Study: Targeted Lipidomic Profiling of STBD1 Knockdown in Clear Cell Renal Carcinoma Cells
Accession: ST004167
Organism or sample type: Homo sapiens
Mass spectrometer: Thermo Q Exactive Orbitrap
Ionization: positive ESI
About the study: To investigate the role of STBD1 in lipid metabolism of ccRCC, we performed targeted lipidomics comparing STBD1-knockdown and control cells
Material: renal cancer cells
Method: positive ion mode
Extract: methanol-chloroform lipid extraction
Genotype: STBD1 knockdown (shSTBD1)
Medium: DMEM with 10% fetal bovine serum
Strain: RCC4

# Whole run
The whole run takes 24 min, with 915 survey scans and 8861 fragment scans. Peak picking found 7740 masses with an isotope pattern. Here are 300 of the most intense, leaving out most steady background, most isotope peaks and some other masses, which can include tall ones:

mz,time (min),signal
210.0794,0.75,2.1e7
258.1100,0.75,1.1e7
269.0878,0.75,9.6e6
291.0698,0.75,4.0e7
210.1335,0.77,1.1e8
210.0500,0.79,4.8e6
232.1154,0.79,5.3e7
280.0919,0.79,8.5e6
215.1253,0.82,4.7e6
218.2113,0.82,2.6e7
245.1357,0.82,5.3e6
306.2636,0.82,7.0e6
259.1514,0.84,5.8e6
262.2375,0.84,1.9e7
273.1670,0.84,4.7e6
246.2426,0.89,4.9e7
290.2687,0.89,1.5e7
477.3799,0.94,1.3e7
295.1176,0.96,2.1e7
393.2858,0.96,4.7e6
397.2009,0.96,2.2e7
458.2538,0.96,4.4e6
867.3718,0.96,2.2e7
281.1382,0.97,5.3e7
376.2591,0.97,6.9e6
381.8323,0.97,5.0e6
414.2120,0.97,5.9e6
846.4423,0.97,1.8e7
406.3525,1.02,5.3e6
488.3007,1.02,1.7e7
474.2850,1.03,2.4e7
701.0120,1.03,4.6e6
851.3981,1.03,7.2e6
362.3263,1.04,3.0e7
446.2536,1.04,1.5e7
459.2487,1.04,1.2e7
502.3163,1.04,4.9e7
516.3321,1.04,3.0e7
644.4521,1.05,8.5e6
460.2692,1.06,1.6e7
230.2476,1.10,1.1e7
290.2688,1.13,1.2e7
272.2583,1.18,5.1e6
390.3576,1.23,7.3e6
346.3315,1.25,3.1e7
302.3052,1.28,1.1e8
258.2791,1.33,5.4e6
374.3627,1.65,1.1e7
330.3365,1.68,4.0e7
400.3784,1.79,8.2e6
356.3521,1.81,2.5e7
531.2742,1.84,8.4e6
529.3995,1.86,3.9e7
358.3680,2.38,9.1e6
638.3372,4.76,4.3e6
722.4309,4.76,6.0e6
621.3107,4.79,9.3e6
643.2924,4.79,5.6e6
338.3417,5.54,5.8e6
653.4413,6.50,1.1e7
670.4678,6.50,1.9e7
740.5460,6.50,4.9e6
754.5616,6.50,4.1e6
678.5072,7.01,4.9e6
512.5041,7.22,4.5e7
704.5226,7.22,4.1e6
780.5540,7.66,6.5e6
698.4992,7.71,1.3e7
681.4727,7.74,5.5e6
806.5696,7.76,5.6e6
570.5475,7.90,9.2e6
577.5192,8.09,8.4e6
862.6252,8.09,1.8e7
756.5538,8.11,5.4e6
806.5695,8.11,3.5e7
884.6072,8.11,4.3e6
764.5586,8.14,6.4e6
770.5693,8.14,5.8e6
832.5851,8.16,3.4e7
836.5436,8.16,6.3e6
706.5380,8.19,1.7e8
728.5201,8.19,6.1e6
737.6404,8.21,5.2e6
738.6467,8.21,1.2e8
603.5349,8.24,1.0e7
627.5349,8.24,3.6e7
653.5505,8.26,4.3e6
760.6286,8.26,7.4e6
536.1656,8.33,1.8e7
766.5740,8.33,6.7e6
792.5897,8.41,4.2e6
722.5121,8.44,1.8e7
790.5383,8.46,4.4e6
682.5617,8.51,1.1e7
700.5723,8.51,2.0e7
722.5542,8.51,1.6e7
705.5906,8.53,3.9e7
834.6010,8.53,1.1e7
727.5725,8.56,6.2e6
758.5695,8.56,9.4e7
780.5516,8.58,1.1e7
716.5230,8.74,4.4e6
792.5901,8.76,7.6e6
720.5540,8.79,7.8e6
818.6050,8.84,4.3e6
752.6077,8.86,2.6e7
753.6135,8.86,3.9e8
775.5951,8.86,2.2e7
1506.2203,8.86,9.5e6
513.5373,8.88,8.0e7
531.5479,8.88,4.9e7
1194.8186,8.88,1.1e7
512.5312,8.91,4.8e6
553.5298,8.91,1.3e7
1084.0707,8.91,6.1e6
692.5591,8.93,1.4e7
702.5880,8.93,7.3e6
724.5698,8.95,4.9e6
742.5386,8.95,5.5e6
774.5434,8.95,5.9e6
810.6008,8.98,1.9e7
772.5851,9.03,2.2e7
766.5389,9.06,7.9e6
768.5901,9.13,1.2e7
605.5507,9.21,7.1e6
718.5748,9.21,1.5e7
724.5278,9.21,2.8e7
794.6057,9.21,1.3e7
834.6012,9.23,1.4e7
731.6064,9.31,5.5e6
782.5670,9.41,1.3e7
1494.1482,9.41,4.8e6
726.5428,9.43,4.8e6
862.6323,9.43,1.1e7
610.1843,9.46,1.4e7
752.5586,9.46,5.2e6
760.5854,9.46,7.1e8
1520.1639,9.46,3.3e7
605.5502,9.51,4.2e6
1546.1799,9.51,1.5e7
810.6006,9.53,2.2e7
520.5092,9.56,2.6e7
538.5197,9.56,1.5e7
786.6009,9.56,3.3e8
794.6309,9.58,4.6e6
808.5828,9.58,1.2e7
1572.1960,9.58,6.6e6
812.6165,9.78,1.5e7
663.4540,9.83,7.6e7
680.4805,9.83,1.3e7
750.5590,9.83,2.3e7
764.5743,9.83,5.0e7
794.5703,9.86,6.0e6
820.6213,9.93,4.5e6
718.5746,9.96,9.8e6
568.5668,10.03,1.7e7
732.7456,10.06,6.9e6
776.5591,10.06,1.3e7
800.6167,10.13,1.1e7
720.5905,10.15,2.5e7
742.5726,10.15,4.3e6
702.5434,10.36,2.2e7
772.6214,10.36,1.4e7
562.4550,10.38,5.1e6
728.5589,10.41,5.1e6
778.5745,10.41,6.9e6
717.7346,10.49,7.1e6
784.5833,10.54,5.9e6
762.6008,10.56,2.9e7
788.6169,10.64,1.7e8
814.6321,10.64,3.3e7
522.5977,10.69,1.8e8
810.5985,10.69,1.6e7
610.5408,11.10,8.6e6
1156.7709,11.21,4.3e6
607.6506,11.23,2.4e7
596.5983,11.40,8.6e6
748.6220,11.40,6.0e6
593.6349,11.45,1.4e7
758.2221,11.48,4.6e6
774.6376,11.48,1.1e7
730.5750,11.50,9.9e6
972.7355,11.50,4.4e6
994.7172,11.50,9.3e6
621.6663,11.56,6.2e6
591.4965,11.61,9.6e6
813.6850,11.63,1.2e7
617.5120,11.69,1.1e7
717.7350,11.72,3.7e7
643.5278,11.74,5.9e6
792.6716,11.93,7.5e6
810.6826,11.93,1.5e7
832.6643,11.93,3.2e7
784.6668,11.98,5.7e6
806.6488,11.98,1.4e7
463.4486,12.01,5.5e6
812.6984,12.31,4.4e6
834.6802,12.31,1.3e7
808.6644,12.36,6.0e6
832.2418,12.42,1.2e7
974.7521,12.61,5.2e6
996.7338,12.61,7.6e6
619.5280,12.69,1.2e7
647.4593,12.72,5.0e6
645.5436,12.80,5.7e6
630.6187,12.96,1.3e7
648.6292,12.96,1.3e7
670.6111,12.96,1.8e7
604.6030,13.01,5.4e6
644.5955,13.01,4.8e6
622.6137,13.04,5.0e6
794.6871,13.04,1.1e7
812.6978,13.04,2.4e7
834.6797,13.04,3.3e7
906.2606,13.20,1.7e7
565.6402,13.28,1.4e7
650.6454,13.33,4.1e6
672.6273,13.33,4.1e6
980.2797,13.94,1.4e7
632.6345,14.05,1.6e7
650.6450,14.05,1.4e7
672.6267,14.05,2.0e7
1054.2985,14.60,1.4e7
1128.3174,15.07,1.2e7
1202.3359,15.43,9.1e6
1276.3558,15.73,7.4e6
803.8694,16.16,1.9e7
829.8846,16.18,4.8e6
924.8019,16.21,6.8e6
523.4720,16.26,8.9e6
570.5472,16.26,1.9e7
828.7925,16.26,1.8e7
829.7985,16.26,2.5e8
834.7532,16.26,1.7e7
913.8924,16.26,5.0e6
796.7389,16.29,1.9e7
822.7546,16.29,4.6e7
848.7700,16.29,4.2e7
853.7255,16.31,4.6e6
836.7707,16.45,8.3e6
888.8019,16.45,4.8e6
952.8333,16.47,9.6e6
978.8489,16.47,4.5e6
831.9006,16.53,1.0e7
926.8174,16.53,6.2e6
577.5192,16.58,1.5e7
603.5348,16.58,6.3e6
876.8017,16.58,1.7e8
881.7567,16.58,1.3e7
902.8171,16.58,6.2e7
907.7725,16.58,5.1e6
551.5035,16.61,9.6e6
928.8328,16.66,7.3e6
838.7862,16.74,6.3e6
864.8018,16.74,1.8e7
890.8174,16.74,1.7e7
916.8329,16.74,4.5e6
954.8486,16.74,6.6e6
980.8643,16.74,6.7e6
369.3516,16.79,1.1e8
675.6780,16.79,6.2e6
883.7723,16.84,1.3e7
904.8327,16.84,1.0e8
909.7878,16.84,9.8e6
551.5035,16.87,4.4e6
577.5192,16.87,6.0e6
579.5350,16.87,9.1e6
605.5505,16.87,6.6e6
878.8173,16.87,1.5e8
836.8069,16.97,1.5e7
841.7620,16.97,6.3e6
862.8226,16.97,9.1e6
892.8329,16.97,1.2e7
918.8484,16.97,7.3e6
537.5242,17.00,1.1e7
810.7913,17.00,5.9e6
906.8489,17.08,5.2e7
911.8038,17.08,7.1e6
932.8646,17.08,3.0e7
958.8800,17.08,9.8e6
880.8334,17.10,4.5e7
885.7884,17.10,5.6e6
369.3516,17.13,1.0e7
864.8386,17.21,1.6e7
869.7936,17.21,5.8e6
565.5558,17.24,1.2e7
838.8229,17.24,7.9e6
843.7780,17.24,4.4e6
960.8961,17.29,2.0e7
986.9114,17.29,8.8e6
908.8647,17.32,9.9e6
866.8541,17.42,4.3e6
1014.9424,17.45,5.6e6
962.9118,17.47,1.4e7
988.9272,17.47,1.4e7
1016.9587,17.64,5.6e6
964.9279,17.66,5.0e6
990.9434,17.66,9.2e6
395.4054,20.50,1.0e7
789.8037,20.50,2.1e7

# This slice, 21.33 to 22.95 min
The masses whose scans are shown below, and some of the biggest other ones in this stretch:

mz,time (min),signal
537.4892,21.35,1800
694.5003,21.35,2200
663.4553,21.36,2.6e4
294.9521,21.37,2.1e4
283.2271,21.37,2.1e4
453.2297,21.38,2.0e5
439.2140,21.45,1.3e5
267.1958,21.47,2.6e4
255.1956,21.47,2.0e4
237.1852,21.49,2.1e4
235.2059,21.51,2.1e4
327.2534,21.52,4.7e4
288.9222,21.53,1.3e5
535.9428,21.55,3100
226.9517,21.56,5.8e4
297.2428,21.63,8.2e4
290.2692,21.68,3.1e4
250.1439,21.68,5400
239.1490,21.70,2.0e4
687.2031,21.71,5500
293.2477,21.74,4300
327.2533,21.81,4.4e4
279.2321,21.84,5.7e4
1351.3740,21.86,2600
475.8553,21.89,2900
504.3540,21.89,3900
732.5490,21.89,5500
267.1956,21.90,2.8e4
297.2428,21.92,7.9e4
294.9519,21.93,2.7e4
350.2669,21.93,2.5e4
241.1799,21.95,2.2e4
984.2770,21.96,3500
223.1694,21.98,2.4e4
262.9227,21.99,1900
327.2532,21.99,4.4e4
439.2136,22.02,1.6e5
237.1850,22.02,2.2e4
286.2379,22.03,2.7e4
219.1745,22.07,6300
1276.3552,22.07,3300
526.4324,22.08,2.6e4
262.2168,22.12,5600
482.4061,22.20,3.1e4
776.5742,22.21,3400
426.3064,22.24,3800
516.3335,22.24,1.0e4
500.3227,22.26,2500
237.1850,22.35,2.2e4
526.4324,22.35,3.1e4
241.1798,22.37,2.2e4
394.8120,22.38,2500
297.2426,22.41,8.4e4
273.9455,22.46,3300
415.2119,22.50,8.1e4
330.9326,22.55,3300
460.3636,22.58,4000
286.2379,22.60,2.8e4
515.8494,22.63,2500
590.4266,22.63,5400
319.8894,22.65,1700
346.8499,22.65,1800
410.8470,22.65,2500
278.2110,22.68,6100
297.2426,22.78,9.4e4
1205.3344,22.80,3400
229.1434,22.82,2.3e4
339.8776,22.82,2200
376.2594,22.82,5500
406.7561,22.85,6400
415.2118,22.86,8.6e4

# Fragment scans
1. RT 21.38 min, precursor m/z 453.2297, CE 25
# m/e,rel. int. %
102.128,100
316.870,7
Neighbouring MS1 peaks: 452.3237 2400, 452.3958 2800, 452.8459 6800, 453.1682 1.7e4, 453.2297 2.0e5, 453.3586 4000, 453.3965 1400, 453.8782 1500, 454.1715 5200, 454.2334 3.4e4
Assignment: Small ions: 102.128 C6H16N+. Formula: undetermined. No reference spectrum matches.

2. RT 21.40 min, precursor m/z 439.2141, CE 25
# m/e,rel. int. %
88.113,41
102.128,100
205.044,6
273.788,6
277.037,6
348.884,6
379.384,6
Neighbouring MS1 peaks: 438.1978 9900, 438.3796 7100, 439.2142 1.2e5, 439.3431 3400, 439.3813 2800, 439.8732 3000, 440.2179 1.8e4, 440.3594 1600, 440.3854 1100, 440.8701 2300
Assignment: Small ions: 102.128 C6H16N+, 88.113 C5H14N+. Formula: undetermined. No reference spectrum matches.

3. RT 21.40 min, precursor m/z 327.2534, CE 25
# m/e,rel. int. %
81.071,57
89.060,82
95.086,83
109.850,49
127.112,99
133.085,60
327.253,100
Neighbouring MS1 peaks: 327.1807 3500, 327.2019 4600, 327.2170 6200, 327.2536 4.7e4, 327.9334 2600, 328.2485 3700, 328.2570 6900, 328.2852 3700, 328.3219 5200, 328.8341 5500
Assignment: Assigned product ions: 127.112 C8H15O+, 95.086 C7H11+, 81.071 C6H9+. Ion formula C19H35O4+; adduct and structure open. Estimated probability 1.00.

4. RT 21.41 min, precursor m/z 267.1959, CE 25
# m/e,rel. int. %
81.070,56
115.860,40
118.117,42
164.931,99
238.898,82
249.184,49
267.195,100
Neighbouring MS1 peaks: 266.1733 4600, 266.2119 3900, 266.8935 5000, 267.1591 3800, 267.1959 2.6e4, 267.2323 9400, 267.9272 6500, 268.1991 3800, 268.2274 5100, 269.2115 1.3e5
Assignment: Tentative composition C16H27O3+. A better scan would help confirm this.

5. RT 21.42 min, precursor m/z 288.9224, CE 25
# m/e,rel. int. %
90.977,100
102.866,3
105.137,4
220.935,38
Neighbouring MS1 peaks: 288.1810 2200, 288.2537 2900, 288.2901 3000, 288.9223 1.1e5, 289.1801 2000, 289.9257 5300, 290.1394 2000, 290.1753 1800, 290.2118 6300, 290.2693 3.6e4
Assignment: Likely inorganic or metal-containing ion. Estimated probability 0.65.

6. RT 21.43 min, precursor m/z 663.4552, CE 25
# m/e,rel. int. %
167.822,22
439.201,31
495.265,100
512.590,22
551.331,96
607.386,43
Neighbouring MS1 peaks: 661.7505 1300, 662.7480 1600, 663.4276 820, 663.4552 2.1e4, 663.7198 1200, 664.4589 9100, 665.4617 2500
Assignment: Ion formula C42H64O4P+; adduct and structure open. A better scan would help confirm this.

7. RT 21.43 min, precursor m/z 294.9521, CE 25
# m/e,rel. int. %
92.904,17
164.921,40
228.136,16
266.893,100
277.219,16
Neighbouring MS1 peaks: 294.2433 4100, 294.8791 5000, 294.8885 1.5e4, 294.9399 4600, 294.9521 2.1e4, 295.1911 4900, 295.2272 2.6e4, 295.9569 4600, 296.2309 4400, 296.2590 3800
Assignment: Likely inorganic or metal-containing ion. Estimated probability 0.65. The spectrum may be mixed.

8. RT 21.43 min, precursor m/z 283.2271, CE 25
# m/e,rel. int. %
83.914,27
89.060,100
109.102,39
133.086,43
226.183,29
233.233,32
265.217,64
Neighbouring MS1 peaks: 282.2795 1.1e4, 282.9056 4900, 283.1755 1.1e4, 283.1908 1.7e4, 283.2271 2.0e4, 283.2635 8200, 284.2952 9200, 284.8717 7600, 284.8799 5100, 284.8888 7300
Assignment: Precursor loses H2O to 265.217. Tentative composition C17H31O3+. Estimated probability 0.74. The spectrum may be mixed.

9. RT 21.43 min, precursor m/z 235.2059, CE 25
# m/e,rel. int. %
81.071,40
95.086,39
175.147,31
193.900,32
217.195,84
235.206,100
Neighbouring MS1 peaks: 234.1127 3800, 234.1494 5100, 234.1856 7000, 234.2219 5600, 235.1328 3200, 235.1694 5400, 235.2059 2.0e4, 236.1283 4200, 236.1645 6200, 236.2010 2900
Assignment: Ion formula C16H27O+; adduct and structure open. A better scan would help confirm this.

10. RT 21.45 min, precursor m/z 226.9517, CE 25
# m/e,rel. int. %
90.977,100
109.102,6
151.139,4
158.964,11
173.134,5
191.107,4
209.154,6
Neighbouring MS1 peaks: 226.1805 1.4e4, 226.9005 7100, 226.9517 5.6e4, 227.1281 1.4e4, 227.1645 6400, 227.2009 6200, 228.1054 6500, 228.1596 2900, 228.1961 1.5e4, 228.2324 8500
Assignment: Likely salt cluster ion. Estimated probability 0.97.

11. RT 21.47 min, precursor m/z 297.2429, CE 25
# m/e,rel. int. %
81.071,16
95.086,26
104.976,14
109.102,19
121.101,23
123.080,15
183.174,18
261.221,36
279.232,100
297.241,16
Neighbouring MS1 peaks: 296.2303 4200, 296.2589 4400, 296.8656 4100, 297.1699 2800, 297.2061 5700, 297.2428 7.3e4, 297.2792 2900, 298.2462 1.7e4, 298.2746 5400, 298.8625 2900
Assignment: Ion formula C18H33O3+; adduct and structure open. A better scan would help confirm this.

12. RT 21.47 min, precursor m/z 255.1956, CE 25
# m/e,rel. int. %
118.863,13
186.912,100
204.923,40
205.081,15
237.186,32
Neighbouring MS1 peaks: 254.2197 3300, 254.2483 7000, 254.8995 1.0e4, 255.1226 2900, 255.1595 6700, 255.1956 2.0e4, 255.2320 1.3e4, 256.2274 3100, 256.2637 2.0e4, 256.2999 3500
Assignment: Precursor loses H2O to 237.186. Ion formula C15H27O3+; adduct and structure open. This ion alone may not settle the call. Much of the strong signal is not assigned to this ion. The spectrum may be mixed.

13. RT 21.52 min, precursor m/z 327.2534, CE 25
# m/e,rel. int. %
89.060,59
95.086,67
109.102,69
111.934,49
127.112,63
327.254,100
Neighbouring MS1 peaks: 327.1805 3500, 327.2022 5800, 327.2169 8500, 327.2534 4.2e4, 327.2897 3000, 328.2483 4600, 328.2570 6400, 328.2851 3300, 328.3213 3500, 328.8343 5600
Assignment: Ion formula C19H35O4+; adduct and structure open. Estimated probability 0.92.

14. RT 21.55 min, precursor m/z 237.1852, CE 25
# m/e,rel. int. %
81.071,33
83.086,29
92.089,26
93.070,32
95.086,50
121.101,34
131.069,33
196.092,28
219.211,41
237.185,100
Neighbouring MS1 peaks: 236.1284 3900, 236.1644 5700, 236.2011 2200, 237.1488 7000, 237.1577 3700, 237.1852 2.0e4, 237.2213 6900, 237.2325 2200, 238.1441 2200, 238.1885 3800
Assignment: Ion formula C15H25O2+; adduct and structure open. Estimated probability 0.94.
Structure candidates for C15H24O2 [M+H]+, most likely first: 0.17 Latia luciferin, CC(=COC=O)CCC1=C(C)CCCC1(C)C; 0.83 other

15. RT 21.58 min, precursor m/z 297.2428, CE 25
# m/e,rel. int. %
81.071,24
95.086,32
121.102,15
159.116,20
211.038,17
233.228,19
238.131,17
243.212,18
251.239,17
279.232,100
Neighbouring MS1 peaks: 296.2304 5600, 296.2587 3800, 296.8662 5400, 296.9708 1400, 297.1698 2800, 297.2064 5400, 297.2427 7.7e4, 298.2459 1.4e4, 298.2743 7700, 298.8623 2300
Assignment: Ion formula C18H33O3+; adduct and structure open. Estimated probability 1.00.

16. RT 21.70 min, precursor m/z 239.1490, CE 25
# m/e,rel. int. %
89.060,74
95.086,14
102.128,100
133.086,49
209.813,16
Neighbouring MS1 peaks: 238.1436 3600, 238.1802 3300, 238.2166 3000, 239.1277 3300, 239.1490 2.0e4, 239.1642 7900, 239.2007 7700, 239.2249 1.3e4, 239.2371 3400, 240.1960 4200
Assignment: Fragments: 133.086 C6H13O3+, 95.086 C7H11+, 89.060 C4H9O2+. Tentative composition C10H23O6+. Estimated probability 0.79. Class: Organooxygen compounds. The spectrum may be mixed.

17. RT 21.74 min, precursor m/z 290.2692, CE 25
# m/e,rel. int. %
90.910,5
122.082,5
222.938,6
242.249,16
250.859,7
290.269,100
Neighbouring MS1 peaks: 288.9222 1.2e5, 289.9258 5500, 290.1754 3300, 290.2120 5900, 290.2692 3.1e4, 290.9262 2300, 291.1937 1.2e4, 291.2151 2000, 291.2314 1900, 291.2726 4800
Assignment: Ion formula C16H36NO3+; adduct and structure open. Estimated probability 0.92.
Structure candidates for C16H32O3 [M+NH4]+, most likely first: 0.10 16-hydroxypalmitic acid, O=C(O)CCCCCCCCCCCCCCCO; 0.90 other

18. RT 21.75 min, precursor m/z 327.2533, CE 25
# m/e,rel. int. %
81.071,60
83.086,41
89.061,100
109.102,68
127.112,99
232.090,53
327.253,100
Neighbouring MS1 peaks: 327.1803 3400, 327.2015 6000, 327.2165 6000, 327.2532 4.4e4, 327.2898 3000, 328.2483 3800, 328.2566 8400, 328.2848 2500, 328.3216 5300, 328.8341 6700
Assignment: Assigned product ions: 127.112 C8H15O+, 109.102 C8H13+, 81.071 C6H9+. Ion formula C19H35O4+; adduct and structure open. Estimated probability 1.00.

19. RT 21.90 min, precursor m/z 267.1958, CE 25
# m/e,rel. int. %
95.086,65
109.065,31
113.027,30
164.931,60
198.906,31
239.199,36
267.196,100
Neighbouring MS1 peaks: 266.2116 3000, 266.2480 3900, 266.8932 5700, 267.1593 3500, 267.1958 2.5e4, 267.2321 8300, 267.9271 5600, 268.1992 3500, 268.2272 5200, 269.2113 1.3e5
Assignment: Tentative composition C16H27O3+. A better scan would help confirm this.

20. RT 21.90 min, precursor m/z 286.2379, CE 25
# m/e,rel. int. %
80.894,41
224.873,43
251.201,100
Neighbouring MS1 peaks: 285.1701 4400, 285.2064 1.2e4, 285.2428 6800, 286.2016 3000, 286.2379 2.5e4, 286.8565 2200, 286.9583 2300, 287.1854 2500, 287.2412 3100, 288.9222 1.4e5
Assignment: Precursor loses H2O + NH3 to 251.201. Tentative composition C16H32NO3+. Estimated probability 0.82.
Structure candidates for C16H28O3 [M+NH4]+, most likely first: 0.12 NP45, CC1(C)CCCC2(C)C1CCC(C)(O)C2CC(=O)O; 0.88 other

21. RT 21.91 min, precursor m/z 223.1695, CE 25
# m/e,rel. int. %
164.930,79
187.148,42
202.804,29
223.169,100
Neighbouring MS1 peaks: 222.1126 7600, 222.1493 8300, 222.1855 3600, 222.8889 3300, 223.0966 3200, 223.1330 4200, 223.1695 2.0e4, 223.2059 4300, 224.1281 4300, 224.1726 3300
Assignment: Precursor loses 2 H2O to 187.148. Ion formula C14H23O2+; adduct and structure open. A better scan would help confirm this. The spectrum may be mixed.

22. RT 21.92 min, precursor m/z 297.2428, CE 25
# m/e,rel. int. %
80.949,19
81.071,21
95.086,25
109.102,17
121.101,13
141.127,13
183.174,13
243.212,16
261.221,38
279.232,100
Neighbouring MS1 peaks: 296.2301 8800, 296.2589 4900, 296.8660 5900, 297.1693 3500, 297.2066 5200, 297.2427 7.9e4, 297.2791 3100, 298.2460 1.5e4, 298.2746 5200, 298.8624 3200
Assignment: Ion formula C18H33O3+; adduct and structure open. Estimated probability 1.00.

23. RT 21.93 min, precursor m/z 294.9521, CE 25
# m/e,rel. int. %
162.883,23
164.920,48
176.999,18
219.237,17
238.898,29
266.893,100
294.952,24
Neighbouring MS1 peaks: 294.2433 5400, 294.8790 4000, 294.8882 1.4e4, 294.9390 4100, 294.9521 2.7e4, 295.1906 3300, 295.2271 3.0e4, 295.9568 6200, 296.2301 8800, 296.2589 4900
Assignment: Likely inorganic or metal-containing ion. A better scan would help confirm this. Estimated probability 0.78. The spectrum may be mixed.

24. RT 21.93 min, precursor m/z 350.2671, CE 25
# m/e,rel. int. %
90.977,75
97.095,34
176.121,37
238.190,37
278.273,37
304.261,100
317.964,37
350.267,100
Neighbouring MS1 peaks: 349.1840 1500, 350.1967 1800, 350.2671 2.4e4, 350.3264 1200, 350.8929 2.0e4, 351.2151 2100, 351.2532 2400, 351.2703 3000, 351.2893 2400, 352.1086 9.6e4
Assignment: Tentative composition C19H37NNaO3+. A better scan would help confirm this.

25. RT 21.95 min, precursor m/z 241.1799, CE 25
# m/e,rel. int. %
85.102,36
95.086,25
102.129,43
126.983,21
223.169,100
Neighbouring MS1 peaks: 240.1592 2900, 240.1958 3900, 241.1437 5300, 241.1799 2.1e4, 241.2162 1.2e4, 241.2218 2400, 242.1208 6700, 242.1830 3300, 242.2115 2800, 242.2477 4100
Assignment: Precursor loses H2O to 223.169. Ion formula C14H25O3+; adduct and structure open. The spectrum may be mixed.

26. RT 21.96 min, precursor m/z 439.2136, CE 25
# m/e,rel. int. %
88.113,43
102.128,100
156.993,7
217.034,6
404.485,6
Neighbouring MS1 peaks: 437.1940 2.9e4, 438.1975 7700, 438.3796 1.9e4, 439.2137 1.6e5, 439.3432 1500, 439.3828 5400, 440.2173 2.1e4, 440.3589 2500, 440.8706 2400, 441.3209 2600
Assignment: Small ions: 102.128 C6H16N+, 88.113 C5H14N+. Formula: undetermined. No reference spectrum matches.

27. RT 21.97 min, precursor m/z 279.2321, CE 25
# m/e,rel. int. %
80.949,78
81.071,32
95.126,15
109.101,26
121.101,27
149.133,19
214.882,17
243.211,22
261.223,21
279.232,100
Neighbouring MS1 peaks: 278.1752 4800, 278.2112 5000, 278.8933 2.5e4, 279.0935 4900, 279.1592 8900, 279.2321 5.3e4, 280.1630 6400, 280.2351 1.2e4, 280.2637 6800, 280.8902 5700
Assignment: C18H31O2+; most likely C18H30O2 as [M+H]+. No structure assigned. Estimated probability 0.70. The spectrum may be mixed.

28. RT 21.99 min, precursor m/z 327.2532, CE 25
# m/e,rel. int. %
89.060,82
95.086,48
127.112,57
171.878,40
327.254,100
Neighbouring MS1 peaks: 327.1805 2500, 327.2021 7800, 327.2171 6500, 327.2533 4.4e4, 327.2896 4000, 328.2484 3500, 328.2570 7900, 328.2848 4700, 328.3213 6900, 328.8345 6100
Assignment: Ion formula C19H35O4+; adduct and structure open. Estimated probability 0.91.

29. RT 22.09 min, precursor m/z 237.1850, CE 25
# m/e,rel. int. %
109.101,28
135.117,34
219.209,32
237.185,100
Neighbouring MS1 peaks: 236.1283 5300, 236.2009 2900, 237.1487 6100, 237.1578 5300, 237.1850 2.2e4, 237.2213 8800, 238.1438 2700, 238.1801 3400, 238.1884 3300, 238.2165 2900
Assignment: Ion formula C15H25O2+; adduct and structure open. Estimated probability 0.99.
Structure candidates for C15H24O2 [M+H]+, most likely first: 0.35 C=C(C)C1CC=C(C)C(OC(=O)CC(C)C)C1; 0.06 Limonen-6-ol, pivalate, C=C(C)C1CC=C(C)C(OC(=O)C(C)(C)C)C1; 0.05 C=C(C)C1CC=C(C)C(OC(=O)C(C)CC)C1; 0.54 other

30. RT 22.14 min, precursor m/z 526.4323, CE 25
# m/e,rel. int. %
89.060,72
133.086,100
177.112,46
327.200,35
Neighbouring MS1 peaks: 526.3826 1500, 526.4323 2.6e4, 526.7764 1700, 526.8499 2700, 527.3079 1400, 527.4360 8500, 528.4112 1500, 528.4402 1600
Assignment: C27H60NO8+; most likely C27H56O8 as [M+NH4]+. No structure assigned. Estimated probability 0.98. Class: Organooxygen compounds.
Structure candidates for C27H56O8 [M+NH4]+, most likely first: 0.19 CCCCCCCCCCCCCOCCOCCOCCOCCOCCOCCOCCO; 0.10 CCCCCCCCCCCC(C)OCCOCCOCCOCCOCCOCCOCCO (in silico); 0.71 other

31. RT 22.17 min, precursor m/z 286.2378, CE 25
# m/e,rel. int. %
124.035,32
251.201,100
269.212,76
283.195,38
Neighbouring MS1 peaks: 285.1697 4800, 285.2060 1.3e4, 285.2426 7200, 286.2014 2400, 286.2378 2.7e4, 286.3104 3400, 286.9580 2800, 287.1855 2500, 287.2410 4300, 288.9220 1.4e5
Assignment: Fragment formulas: 269.212 C16H29O3+, 251.201 C16H27O2+. Ion formula C16H32NO3+; adduct and structure open. Estimated probability 0.95.

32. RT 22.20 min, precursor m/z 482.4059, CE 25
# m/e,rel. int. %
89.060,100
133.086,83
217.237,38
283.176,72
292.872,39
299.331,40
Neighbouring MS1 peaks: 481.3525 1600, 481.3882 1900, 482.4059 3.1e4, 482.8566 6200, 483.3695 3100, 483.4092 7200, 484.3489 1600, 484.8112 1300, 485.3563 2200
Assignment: C25H56NO7+; most likely C25H52O7 as [M+NH4]+. No structure assigned. Estimated probability 0.95. Class: Organooxygen compounds.

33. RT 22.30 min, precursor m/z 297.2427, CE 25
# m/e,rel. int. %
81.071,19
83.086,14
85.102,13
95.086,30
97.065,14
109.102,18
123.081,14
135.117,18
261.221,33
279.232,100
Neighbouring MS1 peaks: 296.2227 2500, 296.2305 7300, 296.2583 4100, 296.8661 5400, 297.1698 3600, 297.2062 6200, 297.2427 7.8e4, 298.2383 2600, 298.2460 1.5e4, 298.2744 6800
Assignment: Ion formula C18H33O3+; adduct and structure open. Estimated probability 1.00.

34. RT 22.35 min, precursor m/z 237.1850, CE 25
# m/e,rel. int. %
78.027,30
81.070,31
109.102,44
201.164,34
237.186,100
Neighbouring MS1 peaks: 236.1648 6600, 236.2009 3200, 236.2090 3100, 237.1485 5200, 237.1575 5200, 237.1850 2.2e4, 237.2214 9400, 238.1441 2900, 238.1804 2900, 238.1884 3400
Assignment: Assigned product ions: 109.102 C8H13+, 81.070 C6H9+. Ion formula C15H25O2+; adduct and structure open. Estimated probability 0.99.
Structure candidates for C15H24O2 [M+H]+, most likely first: 0.19 13-methyl-1-oxacyclopentadeca-4,10-dien-2-one, CC1CC=CCCCCC=CCC(=O)OCC1; 0.06 CC1(C)CCCC2(C)C1=CCC1C(O)OCC12; 0.75 other

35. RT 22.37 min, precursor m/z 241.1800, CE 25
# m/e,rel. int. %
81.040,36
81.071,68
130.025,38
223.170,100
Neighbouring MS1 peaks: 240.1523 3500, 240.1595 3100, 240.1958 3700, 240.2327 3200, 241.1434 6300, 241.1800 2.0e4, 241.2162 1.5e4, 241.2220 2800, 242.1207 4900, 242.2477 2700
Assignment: Ion formula C14H25O3+; adduct and structure open. Estimated probability 0.94.

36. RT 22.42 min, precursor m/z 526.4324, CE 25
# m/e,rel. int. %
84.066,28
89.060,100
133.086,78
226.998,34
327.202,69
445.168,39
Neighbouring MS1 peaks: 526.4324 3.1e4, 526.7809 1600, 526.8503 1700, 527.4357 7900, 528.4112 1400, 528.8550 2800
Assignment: C27H60NO8+; most likely C27H56O8 as [M+NH4]+. No structure assigned. Estimated probability 0.95. Class: Organooxygen compounds.

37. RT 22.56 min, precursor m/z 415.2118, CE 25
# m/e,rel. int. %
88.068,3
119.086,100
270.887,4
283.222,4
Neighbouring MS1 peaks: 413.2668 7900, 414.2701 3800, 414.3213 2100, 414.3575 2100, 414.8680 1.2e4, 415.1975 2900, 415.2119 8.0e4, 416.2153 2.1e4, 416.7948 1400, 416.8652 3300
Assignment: Ion formula C24H31O6+; adduct and structure open. Estimated probability 0.92.

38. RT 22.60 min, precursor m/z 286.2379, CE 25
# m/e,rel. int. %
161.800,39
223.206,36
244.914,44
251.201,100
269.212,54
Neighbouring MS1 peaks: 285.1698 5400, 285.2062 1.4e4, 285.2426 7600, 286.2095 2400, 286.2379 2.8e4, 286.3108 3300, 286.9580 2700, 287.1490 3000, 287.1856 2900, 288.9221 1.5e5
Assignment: Ion formula C16H32NO3+; adduct and structure open. Estimated probability 0.96.
Structure candidates for C16H28O3 [M+NH4]+, most likely first: 0.12 3-oxo-2-pentyl-cyclopentanehexanoic acid, CCCCCC1C(=O)CCC1CCCCCC(=O)O; 0.88 other

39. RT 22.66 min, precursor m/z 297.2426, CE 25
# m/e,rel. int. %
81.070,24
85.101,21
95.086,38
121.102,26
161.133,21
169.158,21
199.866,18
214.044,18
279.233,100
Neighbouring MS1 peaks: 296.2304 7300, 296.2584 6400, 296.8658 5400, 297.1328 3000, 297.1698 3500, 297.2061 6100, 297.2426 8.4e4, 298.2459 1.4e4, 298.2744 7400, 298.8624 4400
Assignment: Ion formula C18H33O3+; adduct and structure open. Estimated probability 1.00.

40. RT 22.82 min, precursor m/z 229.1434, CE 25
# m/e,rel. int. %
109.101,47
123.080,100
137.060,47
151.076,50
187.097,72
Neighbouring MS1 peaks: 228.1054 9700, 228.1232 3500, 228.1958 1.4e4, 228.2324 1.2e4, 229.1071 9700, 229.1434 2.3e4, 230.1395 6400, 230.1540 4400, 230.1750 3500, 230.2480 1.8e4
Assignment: Precursor loses C3H6 to 187.097. C12H21O4+; most likely C12H20O4 as [M+H]+. No structure assigned. Estimated probability 0.85.

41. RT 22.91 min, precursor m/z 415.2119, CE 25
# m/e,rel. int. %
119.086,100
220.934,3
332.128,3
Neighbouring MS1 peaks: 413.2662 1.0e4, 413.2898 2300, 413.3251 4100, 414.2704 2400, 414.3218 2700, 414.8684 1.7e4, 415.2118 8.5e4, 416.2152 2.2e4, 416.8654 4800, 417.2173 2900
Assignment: Ion formula C24H31O6+; adduct and structure open. Estimated probability 0.92.

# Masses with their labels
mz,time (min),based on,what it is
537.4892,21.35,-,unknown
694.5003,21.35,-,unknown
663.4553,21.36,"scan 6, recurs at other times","probably C42H64O4P+ (perhaps background, or a peak's tail)"
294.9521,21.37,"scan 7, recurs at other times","probably an inorganic or metal-containing ion (perhaps background, or a peak's tail)"
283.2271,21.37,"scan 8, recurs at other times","tentatively C17H31O3+ (the spectrum may be mixed) (perhaps background, or a peak's tail)"
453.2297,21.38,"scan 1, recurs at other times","unknown (perhaps background, or a peak's tail)"
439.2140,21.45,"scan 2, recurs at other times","unknown (perhaps background, or a peak's tail)"
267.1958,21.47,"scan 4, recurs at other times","tentatively C16H27O3+ (perhaps background, or a peak's tail)"
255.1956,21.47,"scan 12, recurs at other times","probably C15H27O3+ (the spectrum may be mixed) (perhaps background, or a peak's tail)"
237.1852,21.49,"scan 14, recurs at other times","C15H25O2+ (perhaps background, or a peak's tail)"
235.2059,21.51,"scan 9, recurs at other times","probably C16H27O+ (perhaps background, or a peak's tail)"
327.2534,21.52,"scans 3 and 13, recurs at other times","C19H35O4+ (perhaps background, or a peak's tail)"
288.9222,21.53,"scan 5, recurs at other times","probably an inorganic or metal-containing ion (perhaps background, or a peak's tail)"
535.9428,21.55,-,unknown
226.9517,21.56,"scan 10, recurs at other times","probably a salt cluster ion (perhaps background, or a peak's tail)"
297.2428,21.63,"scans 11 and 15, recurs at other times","probably C18H33O3+ (perhaps background, or a peak's tail)"
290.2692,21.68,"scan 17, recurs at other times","C16H36NO3+ (perhaps background, or a peak's tail)"
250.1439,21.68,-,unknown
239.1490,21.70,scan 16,tentatively C10H23O6+ (the spectrum may be mixed)
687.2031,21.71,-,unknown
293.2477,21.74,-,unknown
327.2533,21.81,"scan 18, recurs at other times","C19H35O4+ (perhaps background, or a peak's tail)"
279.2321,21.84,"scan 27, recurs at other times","probably C18H30O2 [M+H]+ (the spectrum may be mixed) (perhaps background, or a peak's tail)"
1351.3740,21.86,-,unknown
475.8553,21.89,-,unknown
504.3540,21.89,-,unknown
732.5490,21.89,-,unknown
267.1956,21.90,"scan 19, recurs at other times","tentatively C16H27O3+ (perhaps background, or a peak's tail)"
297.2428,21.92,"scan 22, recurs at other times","C18H33O3+ (perhaps background, or a peak's tail)"
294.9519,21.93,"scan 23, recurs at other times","probably an inorganic or metal-containing ion (perhaps background, or a peak's tail)"
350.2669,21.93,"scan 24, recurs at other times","tentatively C19H37NNaO3+ (perhaps background, or a peak's tail)"
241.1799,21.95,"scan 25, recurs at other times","probably C14H25O3+ (the spectrum may be mixed) (perhaps background, or a peak's tail)"
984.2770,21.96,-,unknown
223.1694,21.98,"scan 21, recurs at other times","probably C14H23O2+ (the spectrum may be mixed) (perhaps background, or a peak's tail)"
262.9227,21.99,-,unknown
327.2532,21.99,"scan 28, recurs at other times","C19H35O4+ (perhaps background, or a peak's tail)"
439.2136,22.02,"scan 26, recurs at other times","unknown (perhaps background, or a peak's tail)"
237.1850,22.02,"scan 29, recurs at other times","C15H25O2+ (perhaps background, or a peak's tail)"
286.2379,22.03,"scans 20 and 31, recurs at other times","tentatively C16H32NO3+ (perhaps background, or a peak's tail)"
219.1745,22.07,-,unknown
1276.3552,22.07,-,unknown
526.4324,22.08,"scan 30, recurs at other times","probably C27H56O8 [M+NH4]+ (perhaps background, or a peak's tail)"
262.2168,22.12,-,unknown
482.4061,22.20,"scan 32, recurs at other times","probably C25H52O7 [M+NH4]+ (perhaps background, or a peak's tail)"
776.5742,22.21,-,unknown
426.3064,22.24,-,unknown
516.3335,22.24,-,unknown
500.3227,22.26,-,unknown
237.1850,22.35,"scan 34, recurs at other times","C15H25O2+ (perhaps background, or a peak's tail)"
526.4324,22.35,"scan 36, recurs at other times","probably C27H56O8 [M+NH4]+ (perhaps background, or a peak's tail)"
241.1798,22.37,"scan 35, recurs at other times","C14H25O3+ (perhaps background, or a peak's tail)"
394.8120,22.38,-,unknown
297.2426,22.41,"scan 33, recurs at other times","C18H33O3+ (perhaps background, or a peak's tail)"
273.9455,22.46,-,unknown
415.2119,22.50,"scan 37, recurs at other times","C24H31O6+ (perhaps background, or a peak's tail)"
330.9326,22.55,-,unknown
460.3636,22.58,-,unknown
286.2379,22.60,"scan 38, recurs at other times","C16H32NO3+ (perhaps background, or a peak's tail)"
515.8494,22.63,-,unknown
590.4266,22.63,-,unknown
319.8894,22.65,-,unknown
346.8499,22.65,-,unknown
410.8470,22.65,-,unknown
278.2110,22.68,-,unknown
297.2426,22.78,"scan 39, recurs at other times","C18H33O3+ (perhaps background, or a peak's tail)"
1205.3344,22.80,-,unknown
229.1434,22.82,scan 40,probably C12H20O4 [M+H]+
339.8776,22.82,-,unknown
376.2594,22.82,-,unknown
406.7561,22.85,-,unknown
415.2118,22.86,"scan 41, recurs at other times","C24H31O6+ (perhaps background, or a peak's tail)"